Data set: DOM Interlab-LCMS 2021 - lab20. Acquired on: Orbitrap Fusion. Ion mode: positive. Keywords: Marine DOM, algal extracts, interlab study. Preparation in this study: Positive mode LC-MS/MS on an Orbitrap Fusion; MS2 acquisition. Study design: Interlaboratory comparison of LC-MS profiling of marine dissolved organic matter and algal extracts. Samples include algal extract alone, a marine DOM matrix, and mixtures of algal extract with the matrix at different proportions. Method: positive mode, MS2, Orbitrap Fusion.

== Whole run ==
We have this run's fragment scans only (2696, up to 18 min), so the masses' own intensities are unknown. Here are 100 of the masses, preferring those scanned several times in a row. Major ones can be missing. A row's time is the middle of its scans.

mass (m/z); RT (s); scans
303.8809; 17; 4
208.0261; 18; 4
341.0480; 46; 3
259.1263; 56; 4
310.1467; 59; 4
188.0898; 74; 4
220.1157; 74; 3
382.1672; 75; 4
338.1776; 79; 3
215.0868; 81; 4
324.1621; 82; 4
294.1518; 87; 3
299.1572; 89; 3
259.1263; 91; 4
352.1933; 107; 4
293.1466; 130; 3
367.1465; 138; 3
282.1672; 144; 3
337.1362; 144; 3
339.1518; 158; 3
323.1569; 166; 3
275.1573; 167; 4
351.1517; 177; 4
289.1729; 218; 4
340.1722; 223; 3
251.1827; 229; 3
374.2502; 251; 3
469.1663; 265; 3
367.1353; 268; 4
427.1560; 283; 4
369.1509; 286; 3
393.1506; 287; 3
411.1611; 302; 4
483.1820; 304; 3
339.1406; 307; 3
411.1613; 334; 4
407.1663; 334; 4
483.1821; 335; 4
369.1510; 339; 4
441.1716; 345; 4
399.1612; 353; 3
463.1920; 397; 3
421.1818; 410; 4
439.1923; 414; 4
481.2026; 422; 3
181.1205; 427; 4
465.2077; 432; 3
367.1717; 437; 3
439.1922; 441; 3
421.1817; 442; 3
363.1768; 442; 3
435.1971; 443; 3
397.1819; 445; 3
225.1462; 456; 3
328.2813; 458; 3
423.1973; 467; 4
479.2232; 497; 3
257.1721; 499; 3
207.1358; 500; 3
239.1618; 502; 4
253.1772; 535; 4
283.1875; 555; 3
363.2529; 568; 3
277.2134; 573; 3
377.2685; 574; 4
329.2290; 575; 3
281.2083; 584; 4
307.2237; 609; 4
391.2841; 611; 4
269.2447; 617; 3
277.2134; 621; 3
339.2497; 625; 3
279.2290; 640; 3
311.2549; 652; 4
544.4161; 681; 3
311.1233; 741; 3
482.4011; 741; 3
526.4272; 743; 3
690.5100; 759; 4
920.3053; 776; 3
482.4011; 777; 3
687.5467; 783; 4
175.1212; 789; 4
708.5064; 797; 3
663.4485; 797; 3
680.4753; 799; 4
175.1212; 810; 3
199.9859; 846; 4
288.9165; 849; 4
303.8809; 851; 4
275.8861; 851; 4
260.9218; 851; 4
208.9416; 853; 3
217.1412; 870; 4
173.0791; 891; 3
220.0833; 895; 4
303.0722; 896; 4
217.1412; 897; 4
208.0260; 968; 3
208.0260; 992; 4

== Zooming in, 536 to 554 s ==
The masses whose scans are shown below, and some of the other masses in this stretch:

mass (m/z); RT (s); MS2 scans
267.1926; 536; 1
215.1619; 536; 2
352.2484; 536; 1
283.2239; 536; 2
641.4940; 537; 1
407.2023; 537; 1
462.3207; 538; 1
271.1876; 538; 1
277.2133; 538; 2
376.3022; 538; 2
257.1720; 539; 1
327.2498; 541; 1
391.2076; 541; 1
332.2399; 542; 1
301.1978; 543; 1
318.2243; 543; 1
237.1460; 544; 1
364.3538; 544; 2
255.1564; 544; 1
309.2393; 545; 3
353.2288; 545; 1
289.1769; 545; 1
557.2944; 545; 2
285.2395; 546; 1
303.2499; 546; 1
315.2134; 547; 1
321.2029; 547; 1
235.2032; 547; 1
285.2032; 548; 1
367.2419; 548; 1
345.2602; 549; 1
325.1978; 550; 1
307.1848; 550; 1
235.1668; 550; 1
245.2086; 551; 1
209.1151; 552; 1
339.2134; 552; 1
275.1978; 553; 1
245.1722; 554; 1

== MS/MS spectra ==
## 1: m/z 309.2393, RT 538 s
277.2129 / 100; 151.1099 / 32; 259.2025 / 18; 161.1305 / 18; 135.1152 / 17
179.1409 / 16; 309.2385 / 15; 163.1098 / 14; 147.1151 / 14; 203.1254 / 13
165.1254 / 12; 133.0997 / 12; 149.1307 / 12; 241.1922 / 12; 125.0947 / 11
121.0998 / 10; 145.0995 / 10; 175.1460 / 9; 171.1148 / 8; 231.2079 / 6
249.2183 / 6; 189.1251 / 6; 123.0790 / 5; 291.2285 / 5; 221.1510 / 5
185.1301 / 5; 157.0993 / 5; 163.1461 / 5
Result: Ion formula C19H33O3+; adduct and structure open. (p = 1.00). Likely class: Fatty Acyls.
Fragment ions: m/z 309.2385 C19H33O3+ (precursor) | m/z 291.2285 C19H31O2+ | m/z 277.2129 C18H29O2+ | m/z 259.2025 C18H27O+ | m/z 249.2183 C17H29O+ | m/z 241.1922 C18H25+ | m/z 231.2079 C17H27+ | m/z 221.1510 C14H21O2+ | m/z 179.1409 C12H19O+ | m/z 175.1460 C13H19+ | m/z 165.1254 C11H17O+ | m/z 163.1461 C12H19+ | m/z 163.1098 C11H15O+ | m/z 161.1305 C12H17+ | m/z 157.0993 C12H13+ | m/z 151.1099 C10H15O+ | m/z 149.1307 C11H17+ | m/z 147.1151 C11H15+ | m/z 145.0995 C11H13+ | m/z 135.1152 C10H15+ | m/z 133.0997 C10H13+ | m/z 125.0947 C8H13O+ | m/z 123.0790 C8H11O+ | m/z 121.0998 C9H13+

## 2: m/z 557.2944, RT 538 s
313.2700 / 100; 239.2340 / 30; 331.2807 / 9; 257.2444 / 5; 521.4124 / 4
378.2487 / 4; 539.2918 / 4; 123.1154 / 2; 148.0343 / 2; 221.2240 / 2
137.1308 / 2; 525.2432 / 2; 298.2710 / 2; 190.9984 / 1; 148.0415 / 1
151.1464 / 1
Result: Tentatively the lipid SQMG 16:0 (C25H48O11S, [M+H]+). (p = 0.62).
Fragment ions: m/z 331.2807 C19H39O4+ | m/z 313.2700 C19H37O3+ | m/z 257.2444 C16H33O2+ | m/z 239.2340 C16H31O+

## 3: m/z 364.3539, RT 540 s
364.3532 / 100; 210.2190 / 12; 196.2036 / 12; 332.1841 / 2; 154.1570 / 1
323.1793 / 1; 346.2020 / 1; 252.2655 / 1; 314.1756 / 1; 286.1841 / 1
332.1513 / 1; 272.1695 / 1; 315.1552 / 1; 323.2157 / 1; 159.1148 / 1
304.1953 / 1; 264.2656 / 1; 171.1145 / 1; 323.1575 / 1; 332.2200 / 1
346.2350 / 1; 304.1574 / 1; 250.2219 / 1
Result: Best ion formula, uncertain: C24H46NO+. (p = 0.69).
Fragment ions: m/z 364.3532 C24H46NO+ (precursor) | m/z 264.2656 C18H34N+ | m/z 252.2655 C17H34N+ | m/z 210.2190 C14H28N+ | m/z 196.2036 C13H26N+ | m/z 159.1148 C12H15+ | m/z 154.1570 C10H20N+

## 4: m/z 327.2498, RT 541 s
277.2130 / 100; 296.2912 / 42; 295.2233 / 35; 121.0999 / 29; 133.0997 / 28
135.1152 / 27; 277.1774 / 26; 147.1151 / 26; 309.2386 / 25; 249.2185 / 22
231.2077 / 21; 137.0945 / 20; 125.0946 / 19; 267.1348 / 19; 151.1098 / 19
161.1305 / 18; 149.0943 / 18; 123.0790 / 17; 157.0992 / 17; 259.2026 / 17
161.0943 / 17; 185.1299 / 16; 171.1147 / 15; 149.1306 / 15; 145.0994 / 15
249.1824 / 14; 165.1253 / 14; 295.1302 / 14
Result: Likely formula C19H34O4 ([M+H]+, ion C19H35O4+). (p = 0.94).
Fragment ions: m/z 309.2386 C19H33O3+ | m/z 295.2233 C18H31O3+ | m/z 277.2130 C18H29O2+ | m/z 259.2026 C18H27O+ | m/z 249.2185 C17H29O+ | m/z 249.1824 C16H25O2+ | m/z 231.2077 C17H27+ | m/z 171.1147 C13H15+ | m/z 165.1253 C11H17O+ | m/z 161.1305 C12H17+ | m/z 161.0943 C11H13O+ | m/z 157.0992 C12H13+ | m/z 151.1098 C10H15O+ | m/z 149.1306 C11H17+ | m/z 149.0943 C10H13O+ | m/z 147.1151 C11H15+ | m/z 145.0994 C11H13+ | m/z 137.0945 C9H13O+ | m/z 135.1152 C10H15+ | m/z 133.0997 C10H13+ | m/z 125.0946 C8H13O+ | m/z 123.0790 C8H11O+ | m/z 121.0999 C9H13+

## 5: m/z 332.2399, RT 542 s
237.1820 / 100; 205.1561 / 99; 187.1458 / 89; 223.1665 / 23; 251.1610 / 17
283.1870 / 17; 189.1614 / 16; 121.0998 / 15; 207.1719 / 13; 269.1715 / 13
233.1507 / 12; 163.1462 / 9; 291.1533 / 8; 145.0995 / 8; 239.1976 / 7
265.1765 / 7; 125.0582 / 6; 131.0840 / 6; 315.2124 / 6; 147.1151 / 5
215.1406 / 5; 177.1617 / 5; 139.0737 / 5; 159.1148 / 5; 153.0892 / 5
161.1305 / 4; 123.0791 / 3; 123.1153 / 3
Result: Ion formula C17H34NO5+; adduct and structure open. (p = 1.00).
Fragment ions: m/z 315.2124 C17H31O5+ | m/z 283.1870 C16H27O4+ | m/z 269.1715 C15H25O4+ | m/z 265.1765 C16H25O3+ | m/z 251.1610 C15H23O3+ | m/z 239.1976 C15H27O2+ | m/z 237.1820 C15H25O2+ | m/z 233.1507 C15H21O2+ | m/z 223.1665 C14H23O2+ | m/z 215.1406 C15H19O+ | m/z 207.1719 C14H23O+ | m/z 205.1561 C14H21O+ | m/z 189.1614 C14H21+ | m/z 187.1458 C14H19+ | m/z 177.1617 C13H21+ | m/z 163.1462 C12H19+ | m/z 161.1305 C12H17+ | m/z 159.1148 C12H15+ | m/z 153.0892 C9H13O2+ | m/z 147.1151 C11H15+ | m/z 145.0995 C11H13+ | m/z 139.0737 C8H11O2+ | m/z 131.0840 C10H11+ | m/z 125.0582 C7H9O2+ | m/z 121.0998 C9H13+

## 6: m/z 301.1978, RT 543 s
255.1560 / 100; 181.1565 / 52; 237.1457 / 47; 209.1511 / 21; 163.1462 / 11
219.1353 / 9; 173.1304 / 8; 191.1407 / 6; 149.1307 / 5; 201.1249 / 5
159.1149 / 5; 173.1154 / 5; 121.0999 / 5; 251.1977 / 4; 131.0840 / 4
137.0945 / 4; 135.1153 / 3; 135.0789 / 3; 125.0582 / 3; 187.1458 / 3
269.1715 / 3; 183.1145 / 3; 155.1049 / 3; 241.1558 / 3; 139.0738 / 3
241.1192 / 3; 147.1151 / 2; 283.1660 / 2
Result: Likely formula C16H28O5 ([M+H]+, ion C16H29O5+). (p = 0.84).
Fragment ions: m/z 255.1560 C14H23O4+ | m/z 237.1457 C14H21O3+ | m/z 219.1353 C14H19O2+ | m/z 209.1511 C13H21O2+ | m/z 201.1249 C14H17O+ | m/z 191.1407 C13H19O+ | m/z 181.1565 C12H21O+ | m/z 173.1304 C13H17+ | m/z 173.1154 C9H17O3+ | m/z 163.1462 C12H19+ | m/z 159.1149 C12H15+ | m/z 149.1307 C11H17+ | m/z 121.0999 C9H13+

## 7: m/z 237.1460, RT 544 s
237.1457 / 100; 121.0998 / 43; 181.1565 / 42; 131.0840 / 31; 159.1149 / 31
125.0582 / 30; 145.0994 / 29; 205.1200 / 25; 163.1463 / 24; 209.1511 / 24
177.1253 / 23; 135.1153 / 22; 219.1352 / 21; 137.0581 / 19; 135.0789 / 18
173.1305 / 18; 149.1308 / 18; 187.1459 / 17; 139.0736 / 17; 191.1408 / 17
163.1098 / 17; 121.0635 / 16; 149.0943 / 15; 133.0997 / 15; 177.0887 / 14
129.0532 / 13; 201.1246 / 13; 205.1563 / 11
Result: Ion formula C14H21O3+; adduct and structure open. Possibly formed in the source. (p = 1.00).
Fragment ions: m/z 237.1457 C14H21O3+ (precursor) | m/z 219.1352 C14H19O2+ | m/z 209.1511 C13H21O2+ | m/z 205.1200 C13H17O2+ | m/z 201.1246 C14H17O+ | m/z 191.1408 C13H19O+ | m/z 181.1565 C12H21O+ | m/z 177.1253 C12H17O+ | m/z 177.0887 C11H13O2+ | m/z 173.1305 C13H17+ | m/z 163.1463 C12H19+ | m/z 163.1098 C11H15O+ | m/z 159.1149 C12H15+ | m/z 149.1308 C11H17+ | m/z 149.0943 C10H13O+ | m/z 145.0994 C11H13+ | m/z 139.0736 C8H11O2+ | m/z 137.0581 C8H9O2+ | m/z 135.1153 C10H15+ | m/z 135.0789 C9H11O+ | m/z 133.0997 C10H13+ | m/z 131.0840 C10H11+ | m/z 129.0532 C6H9O3+ | m/z 125.0582 C7H9O2+ | m/z 121.0998 C9H13+ | m/z 121.0635 C8H9O+

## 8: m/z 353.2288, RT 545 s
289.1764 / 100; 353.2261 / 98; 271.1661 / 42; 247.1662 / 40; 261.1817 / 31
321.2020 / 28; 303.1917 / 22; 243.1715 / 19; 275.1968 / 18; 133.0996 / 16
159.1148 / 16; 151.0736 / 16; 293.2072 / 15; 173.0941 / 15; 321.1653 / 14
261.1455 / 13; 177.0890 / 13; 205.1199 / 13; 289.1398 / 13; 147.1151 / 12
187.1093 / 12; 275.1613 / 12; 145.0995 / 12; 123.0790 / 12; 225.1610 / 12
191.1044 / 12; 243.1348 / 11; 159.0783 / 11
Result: Likely formula C20H32O5 ([M+H]+, ion C20H33O5+). (p = 0.93).
Fragment ions: m/z 353.2261 C20H33O5+ (precursor) | m/z 321.2020 C19H29O4+ | m/z 303.1917 C19H27O3+ | m/z 293.2072 C18H29O3+ | m/z 289.1764 C18H25O3+ | m/z 275.1968 C18H27O2+ | m/z 275.1613 C17H23O3+ | m/z 271.1661 C18H23O2+ | m/z 261.1817 C17H25O2+ | m/z 247.1662 C16H23O2+ | m/z 243.1715 C17H23O+ | m/z 225.1610 C17H21+ | m/z 205.1199 C13H17O2+ | m/z 191.1044 C12H15O2+ | m/z 187.1093 C13H15O+ | m/z 177.0890 C11H13O2+ | m/z 173.0941 C12H13O+ | m/z 159.1148 C12H15+ | m/z 159.0783 C11H11O+ | m/z 151.0736 C9H11O2+ | m/z 147.1151 C11H15+ | m/z 145.0995 C11H13+ | m/z 133.0996 C10H13+ | m/z 123.0790 C8H11O+

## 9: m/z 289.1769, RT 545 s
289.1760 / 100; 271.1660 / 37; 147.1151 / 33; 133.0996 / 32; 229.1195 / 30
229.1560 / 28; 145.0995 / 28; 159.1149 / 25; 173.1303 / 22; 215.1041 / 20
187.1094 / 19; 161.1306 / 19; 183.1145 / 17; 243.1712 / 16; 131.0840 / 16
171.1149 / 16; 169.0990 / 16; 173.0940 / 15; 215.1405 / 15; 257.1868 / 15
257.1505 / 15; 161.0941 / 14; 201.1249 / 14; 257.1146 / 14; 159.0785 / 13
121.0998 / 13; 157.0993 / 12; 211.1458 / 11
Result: Ion formula C18H25O3+; adduct and structure open. (p = 0.99).
Fragment ions: m/z 289.1760 C18H25O3+ (precursor) | m/z 271.1660 C18H23O2+ | m/z 257.1505 C17H21O2+ | m/z 243.1712 C17H23O+ | m/z 229.1560 C16H21O+ | m/z 229.1195 C15H17O2+ | m/z 215.1405 C15H19O+ | m/z 215.1041 C14H15O2+ | m/z 211.1458 C16H19+ | m/z 201.1249 C14H17O+ | m/z 187.1094 C13H15O+ | m/z 183.1145 C14H15+ | m/z 173.1303 C13H17+ | m/z 173.0940 C12H13O+ | m/z 171.1149 C13H15+ | m/z 169.0990 C13H13+ | m/z 161.1306 C12H17+ | m/z 161.0941 C11H13O+ | m/z 159.1149 C12H15+ | m/z 159.0785 C11H11O+ | m/z 157.0993 C12H13+ | m/z 147.1151 C11H15+ | m/z 145.0995 C11H13+ | m/z 133.0996 C10H13+ | m/z 131.0840 C10H11+ | m/z 121.0998 C9H13+

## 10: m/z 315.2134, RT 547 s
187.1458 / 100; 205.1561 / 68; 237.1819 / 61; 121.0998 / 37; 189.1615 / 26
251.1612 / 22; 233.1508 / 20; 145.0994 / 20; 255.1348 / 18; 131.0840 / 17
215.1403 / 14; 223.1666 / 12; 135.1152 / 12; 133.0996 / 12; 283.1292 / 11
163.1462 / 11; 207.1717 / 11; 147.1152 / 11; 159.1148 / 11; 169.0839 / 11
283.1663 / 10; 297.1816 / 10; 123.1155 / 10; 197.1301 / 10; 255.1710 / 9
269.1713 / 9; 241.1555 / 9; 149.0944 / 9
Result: Likely formula C17H30O5 ([M+H]+, ion C17H31O5+). (p = 0.95).
Fragment ions: m/z 269.1713 C15H25O4+ | m/z 251.1612 C15H23O3+ | m/z 237.1819 C15H25O2+ | m/z 233.1508 C15H21O2+ | m/z 223.1666 C14H23O2+ | m/z 215.1403 C15H19O+ | m/z 207.1717 C14H23O+ | m/z 205.1561 C14H21O+ | m/z 197.1301 C15H17+ | m/z 189.1615 C14H21+ | m/z 187.1458 C14H19+ | m/z 169.0839 C9H13O3+ | m/z 163.1462 C12H19+ | m/z 159.1148 C12H15+ | m/z 149.0944 C10H13O+ | m/z 147.1152 C11H15+ | m/z 145.0994 C11H13+ | m/z 135.1152 C10H15+ | m/z 133.0996 C10H13+ | m/z 131.0840 C10H11+ | m/z 123.1155 C9H15+ | m/z 121.0998 C9H13+

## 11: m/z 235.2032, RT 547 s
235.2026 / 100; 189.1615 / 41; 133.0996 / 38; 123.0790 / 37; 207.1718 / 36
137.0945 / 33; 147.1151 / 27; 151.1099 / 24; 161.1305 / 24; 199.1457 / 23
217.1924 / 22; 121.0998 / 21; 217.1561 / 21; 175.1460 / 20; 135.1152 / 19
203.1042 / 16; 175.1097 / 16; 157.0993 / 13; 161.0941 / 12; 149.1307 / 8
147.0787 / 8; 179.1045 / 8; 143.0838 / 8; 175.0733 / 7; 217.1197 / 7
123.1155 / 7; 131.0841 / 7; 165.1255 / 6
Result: Ion formula C16H27O+; adduct and structure open. (p = 1.00).
Fragment ions: m/z 235.2026 C16H27O+ (precursor) | m/z 217.1924 C16H25+ | m/z 207.1718 C14H23O+ | m/z 189.1615 C14H21+ | m/z 175.1460 C13H19+ | m/z 165.1255 C11H17O+ | m/z 161.1305 C12H17+ | m/z 151.1099 C10H15O+ | m/z 149.1307 C11H17+ | m/z 147.1151 C11H15+ | m/z 137.0945 C9H13O+ | m/z 135.1152 C10H15+ | m/z 133.0996 C10H13+ | m/z 123.1155 C9H15+ | m/z 123.0790 C8H11O+ | m/z 121.0998 C9H13+

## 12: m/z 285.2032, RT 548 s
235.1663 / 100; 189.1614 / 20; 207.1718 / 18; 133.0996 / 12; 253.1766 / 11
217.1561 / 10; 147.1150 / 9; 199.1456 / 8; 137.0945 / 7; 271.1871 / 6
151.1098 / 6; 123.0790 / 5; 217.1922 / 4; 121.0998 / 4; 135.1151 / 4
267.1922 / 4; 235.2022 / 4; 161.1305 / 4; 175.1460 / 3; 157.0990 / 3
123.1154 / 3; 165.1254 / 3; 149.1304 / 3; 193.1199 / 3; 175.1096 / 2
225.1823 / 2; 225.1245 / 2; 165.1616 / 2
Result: Likely formula C16H28O4 ([M+H]+, ion C16H29O4+). (p = 0.93).
Fragment ions: m/z 271.1871 C15H27O4+ | m/z 253.1766 C15H25O3+ | m/z 235.1663 C15H23O2+ | m/z 217.1561 C15H21O+ | m/z 207.1718 C14H23O+ | m/z 199.1456 C15H19+ | m/z 189.1614 C14H21+ | m/z 151.1098 C10H15O+ | m/z 147.1150 C11H15+ | m/z 137.0945 C9H13O+ | m/z 133.0996 C10H13+ | m/z 123.0790 C8H11O+ | m/z 121.0998 C9H13+

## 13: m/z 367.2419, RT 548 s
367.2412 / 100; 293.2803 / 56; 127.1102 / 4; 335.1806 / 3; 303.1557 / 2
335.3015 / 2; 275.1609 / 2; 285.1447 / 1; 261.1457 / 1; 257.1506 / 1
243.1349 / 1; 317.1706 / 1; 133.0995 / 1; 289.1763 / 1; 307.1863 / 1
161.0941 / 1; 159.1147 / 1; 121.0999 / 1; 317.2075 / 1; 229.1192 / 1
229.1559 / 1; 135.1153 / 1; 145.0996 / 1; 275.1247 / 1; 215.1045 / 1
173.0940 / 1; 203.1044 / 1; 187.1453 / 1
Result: Best ion formula, uncertain: C19H36NaO5+. Another ion of the same compound would help confirm this.

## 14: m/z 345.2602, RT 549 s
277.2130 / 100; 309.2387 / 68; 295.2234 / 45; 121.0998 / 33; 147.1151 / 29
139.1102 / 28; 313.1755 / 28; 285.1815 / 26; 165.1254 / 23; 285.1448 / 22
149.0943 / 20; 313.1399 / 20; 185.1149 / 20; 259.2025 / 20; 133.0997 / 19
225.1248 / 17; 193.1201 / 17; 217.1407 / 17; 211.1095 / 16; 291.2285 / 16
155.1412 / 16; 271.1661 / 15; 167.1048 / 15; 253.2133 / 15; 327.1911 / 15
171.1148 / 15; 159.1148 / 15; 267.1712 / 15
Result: Likely formula C19H36O5 ([M+H]+, ion C19H37O5+). (p = 0.81).
Fragment ions: m/z 309.2387 C19H33O3+ | m/z 295.2234 C18H31O3+ | m/z 291.2285 C19H31O2+ | m/z 277.2130 C18H29O2+ | m/z 259.2025 C18H27O+ | m/z 253.2133 C16H29O2+ | m/z 217.1407 C11H21O4+ | m/z 185.1149 C10H17O3+ | m/z 171.1148 C13H15+ | m/z 167.1048 C10H15O2+ | m/z 165.1254 C11H17O+ | m/z 159.1148 C12H15+ | m/z 155.1412 C10H19O+ | m/z 149.0943 C10H13O+ | m/z 147.1151 C11H15+ | m/z 139.1102 C9H15O+ | m/z 133.0997 C10H13+ | m/z 121.0998 C9H13+

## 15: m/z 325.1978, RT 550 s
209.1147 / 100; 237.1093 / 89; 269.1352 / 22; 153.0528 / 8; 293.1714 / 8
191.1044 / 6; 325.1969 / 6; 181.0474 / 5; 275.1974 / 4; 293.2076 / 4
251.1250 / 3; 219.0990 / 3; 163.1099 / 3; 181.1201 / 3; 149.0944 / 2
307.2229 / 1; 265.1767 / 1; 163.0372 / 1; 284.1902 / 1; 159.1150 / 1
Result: Best ion formula, uncertain: C18H29O5+. (p = 0.84).
Fragment ions: m/z 325.1969 C18H29O5+ (precursor) | m/z 293.1714 C17H25O4+ | m/z 269.1352 C14H21O5+ | m/z 237.1093 C13H17O4+ | m/z 209.1147 C12H17O3+ | m/z 191.1044 C12H15O2+ | m/z 181.0474 C9H9O4+ | m/z 153.0528 C8H9O3+

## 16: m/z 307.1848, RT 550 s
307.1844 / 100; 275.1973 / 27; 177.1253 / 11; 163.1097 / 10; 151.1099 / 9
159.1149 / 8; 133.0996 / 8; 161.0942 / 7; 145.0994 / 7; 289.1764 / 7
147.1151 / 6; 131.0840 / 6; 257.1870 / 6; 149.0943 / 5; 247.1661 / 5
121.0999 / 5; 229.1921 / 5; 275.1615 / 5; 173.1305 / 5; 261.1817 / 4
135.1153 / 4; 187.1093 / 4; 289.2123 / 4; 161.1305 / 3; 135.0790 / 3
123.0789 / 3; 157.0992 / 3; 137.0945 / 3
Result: Appears at about the same time as scan 12, and together they fit one molecule, C16H28O4, as [M+H]+ there and [M+Na]+ here. The ion is then C16H28NaO4+.
Fragment ions: m/z 307.1844 C16H28NaO4+ (precursor) | m/z 247.1661 C16H23O2+ | m/z 187.1093 C13H15O+ | m/z 177.1253 C12H17O+ | m/z 173.1305 C13H17+ | m/z 163.1097 C11H15O+ | m/z 161.1305 C12H17+ | m/z 161.0942 C11H13O+ | m/z 159.1149 C12H15+ | m/z 157.0992 C12H13+ | m/z 151.1099 C10H15O+ | m/z 149.0943 C10H13O+ | m/z 147.1151 C11H15+ | m/z 145.0994 C11H13+ | m/z 137.0945 C9H13O+ | m/z 135.1153 C10H15+ | m/z 135.0790 C9H11O+ | m/z 133.0996 C10H13+ | m/z 131.0840 C10H11+ | m/z 123.0789 C8H11O+ | m/z 121.0999 C9H13+

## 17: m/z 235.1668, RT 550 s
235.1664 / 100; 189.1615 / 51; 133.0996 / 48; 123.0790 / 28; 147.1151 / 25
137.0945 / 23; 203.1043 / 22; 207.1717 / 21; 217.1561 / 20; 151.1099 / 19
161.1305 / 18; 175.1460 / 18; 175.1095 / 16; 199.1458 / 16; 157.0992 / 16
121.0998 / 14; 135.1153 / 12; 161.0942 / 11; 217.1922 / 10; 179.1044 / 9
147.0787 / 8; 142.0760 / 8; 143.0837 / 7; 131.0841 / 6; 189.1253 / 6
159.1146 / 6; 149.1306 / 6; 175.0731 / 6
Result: Ion formula C15H23O2+; adduct and structure open. (p = 1.00).
Fragment ions: m/z 235.1664 C15H23O2+ (precursor) | m/z 217.1561 C15H21O+ | m/z 207.1717 C14H23O+ | m/z 199.1458 C15H19+ | m/z 189.1615 C14H21+ | m/z 189.1253 C13H17O+ | m/z 179.1044 C11H15O2+ | m/z 175.1460 C13H19+ | m/z 175.1095 C12H15O+ | m/z 161.1305 C12H17+ | m/z 161.0942 C11H13O+ | m/z 159.1146 C12H15+ | m/z 157.0992 C12H13+ | m/z 151.1099 C10H15O+ | m/z 149.1306 C11H17+ | m/z 147.1151 C11H15+ | m/z 147.0787 C10H11O+ | m/z 137.0945 C9H13O+ | m/z 135.1153 C10H15+ | m/z 133.0996 C10H13+ | m/z 131.0841 C10H11+ | m/z 123.0790 C8H11O+ | m/z 121.0998 C9H13+

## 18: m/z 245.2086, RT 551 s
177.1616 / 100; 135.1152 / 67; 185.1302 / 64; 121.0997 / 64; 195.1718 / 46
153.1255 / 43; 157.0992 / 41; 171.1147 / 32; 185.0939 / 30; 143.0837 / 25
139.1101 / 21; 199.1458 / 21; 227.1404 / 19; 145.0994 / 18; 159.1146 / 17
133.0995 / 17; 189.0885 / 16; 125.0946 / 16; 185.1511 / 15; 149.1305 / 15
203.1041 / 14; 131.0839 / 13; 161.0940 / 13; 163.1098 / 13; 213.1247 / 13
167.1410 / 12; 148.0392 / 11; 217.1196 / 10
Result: Likely formula C14H28O3 ([M+H]+, ion C14H29O3+). Some main peaks are unassigned, so the spectrum may be mixed.

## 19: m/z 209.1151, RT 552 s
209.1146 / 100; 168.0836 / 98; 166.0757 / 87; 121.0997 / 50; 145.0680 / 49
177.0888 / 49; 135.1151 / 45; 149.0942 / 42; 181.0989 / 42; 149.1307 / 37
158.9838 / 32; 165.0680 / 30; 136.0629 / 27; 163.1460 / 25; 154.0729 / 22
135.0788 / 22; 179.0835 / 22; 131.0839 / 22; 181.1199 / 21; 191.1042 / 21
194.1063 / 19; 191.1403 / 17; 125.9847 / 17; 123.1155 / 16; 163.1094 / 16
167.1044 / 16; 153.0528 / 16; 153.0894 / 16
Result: Ion formula C12H17O3+; adduct and structure open.

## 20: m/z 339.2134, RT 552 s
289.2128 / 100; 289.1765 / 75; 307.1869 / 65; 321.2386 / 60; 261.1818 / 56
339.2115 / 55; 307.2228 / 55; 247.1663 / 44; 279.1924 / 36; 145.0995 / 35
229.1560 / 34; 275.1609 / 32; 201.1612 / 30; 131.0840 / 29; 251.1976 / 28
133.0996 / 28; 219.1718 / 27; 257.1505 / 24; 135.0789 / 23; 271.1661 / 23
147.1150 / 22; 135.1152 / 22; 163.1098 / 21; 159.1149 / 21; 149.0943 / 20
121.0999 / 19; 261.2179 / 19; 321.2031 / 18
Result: Ion formula C19H31O5+; adduct and structure open. (p = 0.99).
Fragment ions: m/z 339.2115 C19H31O5+ (precursor) | m/z 321.2031 C19H29O4+ | m/z 307.1869 C18H27O4+ | m/z 289.1765 C18H25O3+ | m/z 279.1924 C17H27O3+ | m/z 275.1609 C17H23O3+ | m/z 271.1661 C18H23O2+ | m/z 261.2179 C18H29O+ | m/z 261.1818 C17H25O2+ | m/z 257.1505 C17H21O2+ | m/z 251.1976 C16H27O2+ | m/z 247.1663 C16H23O2+ | m/z 229.1560 C16H21O+ | m/z 219.1718 C15H23O+ | m/z 201.1612 C15H21+ | m/z 163.1098 C11H15O+ | m/z 159.1149 C12H15+ | m/z 149.0943 C10H13O+ | m/z 147.1150 C11H15+ | m/z 145.0995 C11H13+ | m/z 135.1152 C10H15+ | m/z 135.0789 C9H11O+ | m/z 133.0996 C10H13+ | m/z 131.0840 C10H11+ | m/z 121.0999 C9H13+

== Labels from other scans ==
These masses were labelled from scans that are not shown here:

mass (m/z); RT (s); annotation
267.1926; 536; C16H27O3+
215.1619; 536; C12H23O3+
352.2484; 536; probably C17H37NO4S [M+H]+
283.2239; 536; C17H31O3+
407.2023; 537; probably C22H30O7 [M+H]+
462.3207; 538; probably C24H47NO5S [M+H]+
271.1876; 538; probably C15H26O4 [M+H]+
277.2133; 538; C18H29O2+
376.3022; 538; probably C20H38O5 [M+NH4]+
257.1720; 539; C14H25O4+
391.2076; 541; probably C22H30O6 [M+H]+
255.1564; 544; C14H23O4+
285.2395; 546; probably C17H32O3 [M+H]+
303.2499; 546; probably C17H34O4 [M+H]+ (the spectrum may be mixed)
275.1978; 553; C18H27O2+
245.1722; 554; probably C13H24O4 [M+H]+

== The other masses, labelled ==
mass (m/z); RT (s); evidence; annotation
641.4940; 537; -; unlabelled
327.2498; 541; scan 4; probably C19H34O4 [M+H]+
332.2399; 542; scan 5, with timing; probably [M+NH4]+ of the molecule that gives 315.2134 (C17H30O5)
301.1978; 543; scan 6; probably C16H28O5 [M+H]+
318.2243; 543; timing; probably [M+NH4]+ of the molecule that gives 301.1978 (C16H28O5)
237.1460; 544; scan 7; C14H21O3+
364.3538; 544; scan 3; tentatively C24H46NO+
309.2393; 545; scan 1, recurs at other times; C19H33O3+ (perhaps background, or a peak's tail)
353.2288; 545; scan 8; probably C20H32O5 [M+H]+
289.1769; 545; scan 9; C18H25O3+
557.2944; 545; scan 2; tentatively SQMG 16:0, C25H48O11S [M+H]+
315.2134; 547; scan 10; probably C17H30O5 [M+H]+
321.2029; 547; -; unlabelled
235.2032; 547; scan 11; C16H27O+
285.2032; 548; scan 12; probably C16H28O4 [M+H]+
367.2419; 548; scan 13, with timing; probably [M+Na]+ of the molecule that gives 345.2602 (C19H36O5)
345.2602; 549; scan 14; probably C19H36O5 [M+H]+
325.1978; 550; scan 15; tentatively C18H29O5+
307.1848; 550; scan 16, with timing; probably [M+Na]+ of the molecule that gives 285.2032 (C16H28O4)
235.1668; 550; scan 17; C15H23O2+
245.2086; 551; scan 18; probably C14H28O3 [M+H]+ (the spectrum may be mixed)
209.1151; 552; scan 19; probably C12H17O3+
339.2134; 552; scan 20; C19H31O5+

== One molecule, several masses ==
- At 543 s, 2 masses probably come from one molecule, C16H28O5: 301.1978 [M+H]+ and 318.2243 [M+NH4]+.
- At 547 s, 2 masses probably come from one molecule, C17H30O5: 315.2134 [M+H]+ and 332.2399 [M+NH4]+.
- At 548 s, 2 masses probably come from one molecule, C16H28O4: 285.2032 [M+H]+ and 307.1848 [M+Na]+.
- At 549 s, 2 masses probably come from one molecule, C19H36O5: 345.2602 [M+H]+ and 367.2419 [M+Na]+.